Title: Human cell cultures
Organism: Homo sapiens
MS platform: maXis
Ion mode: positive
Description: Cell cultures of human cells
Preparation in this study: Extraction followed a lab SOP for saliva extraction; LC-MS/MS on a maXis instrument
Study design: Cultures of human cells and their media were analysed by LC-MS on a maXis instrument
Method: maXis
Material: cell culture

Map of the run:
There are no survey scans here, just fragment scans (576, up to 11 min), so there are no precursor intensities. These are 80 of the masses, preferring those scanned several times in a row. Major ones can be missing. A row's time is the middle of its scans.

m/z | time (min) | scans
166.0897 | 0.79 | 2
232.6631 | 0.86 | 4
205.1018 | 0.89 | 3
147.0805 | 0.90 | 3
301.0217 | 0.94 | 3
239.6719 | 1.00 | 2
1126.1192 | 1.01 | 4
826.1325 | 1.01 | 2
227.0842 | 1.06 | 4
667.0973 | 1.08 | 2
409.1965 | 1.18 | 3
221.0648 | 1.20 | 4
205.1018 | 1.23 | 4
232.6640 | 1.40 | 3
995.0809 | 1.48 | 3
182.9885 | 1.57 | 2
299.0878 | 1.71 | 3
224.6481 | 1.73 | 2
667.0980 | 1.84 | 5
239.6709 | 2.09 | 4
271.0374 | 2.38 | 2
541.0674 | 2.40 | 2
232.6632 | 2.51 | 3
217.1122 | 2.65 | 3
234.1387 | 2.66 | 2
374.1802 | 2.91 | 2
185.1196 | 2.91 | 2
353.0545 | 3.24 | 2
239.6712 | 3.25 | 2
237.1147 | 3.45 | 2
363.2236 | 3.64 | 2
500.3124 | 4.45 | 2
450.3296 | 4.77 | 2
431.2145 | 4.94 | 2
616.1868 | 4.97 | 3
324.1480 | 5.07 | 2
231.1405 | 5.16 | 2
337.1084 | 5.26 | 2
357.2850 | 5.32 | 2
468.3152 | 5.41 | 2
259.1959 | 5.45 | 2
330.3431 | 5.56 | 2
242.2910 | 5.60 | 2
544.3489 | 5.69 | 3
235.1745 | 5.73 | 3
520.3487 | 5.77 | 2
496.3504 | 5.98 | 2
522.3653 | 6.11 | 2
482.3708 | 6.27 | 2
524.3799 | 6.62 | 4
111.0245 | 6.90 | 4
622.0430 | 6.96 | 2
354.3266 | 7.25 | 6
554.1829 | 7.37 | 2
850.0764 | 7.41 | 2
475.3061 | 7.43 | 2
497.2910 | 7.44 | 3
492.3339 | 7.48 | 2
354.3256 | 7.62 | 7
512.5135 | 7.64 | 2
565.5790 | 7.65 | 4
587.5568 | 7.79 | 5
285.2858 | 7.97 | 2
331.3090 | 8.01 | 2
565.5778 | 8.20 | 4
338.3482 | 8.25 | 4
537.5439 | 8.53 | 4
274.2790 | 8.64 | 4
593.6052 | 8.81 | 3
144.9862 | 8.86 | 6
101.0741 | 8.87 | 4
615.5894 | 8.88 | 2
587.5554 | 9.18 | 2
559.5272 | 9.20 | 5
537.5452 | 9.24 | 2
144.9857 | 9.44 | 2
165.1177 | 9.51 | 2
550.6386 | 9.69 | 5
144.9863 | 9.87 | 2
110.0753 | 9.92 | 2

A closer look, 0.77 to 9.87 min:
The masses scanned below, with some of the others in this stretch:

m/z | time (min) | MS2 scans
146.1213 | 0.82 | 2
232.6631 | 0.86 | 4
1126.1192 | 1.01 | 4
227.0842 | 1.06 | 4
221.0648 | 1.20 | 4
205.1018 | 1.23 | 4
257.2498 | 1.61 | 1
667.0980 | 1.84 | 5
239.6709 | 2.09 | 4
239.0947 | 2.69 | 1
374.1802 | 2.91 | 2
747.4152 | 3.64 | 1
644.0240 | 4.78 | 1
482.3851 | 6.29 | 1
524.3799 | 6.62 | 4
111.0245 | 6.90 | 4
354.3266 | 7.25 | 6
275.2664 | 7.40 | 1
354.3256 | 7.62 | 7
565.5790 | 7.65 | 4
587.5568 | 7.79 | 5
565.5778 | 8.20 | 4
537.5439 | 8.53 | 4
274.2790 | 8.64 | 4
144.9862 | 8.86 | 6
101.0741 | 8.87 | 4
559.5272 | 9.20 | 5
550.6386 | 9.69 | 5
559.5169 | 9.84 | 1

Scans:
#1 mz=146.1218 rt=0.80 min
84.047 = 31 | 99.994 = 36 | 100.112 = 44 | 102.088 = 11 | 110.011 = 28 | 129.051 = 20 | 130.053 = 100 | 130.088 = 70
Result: Not annotated.

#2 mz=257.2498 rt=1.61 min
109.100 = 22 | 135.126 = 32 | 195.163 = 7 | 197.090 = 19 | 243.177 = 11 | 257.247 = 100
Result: Tentative composition C16H33O2+.

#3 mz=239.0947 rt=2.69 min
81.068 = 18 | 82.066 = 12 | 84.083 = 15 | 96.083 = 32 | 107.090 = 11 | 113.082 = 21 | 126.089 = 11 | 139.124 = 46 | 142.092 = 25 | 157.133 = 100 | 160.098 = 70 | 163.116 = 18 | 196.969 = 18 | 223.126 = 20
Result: By mass alone: 96.083 C6H10N+, 84.083 C5H10N+, 82.066 C5H8N+.

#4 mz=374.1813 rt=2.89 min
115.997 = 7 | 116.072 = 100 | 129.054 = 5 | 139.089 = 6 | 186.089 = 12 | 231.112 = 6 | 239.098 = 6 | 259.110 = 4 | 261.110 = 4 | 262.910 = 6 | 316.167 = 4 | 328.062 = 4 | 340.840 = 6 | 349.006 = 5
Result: By mass alone: 139.089 C7H11N2O+, 116.072 C5H10NO2+.

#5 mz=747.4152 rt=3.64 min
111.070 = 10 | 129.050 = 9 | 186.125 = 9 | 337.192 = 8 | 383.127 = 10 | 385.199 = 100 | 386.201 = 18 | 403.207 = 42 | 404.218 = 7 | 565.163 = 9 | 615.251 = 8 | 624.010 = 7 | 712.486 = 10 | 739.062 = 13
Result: Tentative composition C42H60NaO10+. Confidence 0.66.

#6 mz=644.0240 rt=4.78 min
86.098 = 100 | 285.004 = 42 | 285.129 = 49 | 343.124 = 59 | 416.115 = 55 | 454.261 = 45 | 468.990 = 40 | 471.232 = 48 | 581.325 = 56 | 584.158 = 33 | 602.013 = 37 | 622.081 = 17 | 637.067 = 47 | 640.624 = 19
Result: Losses from the precursor: C2H2O to 602.013. By mass alone: 86.098 C5H12N+.

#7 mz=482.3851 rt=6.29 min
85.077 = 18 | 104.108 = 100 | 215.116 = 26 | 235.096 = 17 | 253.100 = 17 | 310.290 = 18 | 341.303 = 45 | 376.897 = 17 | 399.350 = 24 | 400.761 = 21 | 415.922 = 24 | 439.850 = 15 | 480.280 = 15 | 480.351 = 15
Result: By mass alone: 104.108 C5H14NO+, 85.077 C4H9N2+.

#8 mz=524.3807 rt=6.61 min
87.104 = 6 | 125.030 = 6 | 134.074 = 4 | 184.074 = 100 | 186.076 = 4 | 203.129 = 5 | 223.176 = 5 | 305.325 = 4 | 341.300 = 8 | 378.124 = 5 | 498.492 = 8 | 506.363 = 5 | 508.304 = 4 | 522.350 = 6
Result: Composition C26H55NO7P+; not identified further. A better scan would help confirm this. Confidence 0.95.
Peak assignments: m/z 184.074 C5H15NO4P+ | m/z 203.129 C10H19O4+ | m/z 305.325 C22H41+ | m/z 506.363 C26H53NO6P+ (loss of H2O)

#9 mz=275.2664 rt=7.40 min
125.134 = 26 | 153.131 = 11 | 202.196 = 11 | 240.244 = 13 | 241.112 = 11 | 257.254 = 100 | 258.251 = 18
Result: Losses from the precursor: H2O to 257.254.

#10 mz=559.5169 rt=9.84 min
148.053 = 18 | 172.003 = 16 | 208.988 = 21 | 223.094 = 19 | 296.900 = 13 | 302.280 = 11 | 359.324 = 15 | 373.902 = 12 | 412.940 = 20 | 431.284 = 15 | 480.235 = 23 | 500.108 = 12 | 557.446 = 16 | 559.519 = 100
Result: Composition C34H68N2NaO2+; not identified further. Another ion of the same compound would help confirm this. Some main peaks are unassigned, so the spectrum may be mixed.

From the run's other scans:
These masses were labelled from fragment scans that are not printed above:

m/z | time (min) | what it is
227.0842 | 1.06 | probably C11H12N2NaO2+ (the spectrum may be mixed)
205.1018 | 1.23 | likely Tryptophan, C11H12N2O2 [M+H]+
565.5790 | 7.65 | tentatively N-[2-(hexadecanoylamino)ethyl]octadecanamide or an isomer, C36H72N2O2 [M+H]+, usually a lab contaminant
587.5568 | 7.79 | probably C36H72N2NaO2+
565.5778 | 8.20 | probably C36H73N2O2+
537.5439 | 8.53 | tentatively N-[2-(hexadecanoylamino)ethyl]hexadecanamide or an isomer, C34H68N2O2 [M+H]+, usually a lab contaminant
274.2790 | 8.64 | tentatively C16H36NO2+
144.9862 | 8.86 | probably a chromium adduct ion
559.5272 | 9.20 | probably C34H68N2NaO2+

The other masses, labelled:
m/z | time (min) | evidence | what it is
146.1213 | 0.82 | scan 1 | unassigned
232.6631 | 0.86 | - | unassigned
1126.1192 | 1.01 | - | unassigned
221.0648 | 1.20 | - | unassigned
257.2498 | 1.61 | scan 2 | tentatively C16H33O2+
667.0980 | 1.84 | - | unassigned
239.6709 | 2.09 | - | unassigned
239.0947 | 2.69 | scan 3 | unassigned
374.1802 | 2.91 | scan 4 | unassigned
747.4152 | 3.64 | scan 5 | tentatively C42H60NaO10+
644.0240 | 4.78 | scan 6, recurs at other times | unassigned (perhaps background, or a peak's tail)
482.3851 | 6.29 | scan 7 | unassigned
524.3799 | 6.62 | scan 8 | probably C26H55NO7P+
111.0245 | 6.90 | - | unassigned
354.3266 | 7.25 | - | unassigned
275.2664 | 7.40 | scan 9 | unassigned
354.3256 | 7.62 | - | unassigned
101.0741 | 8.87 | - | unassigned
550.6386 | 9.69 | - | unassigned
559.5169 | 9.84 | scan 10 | probably C34H68N2NaO2+ (the spectrum may be mixed)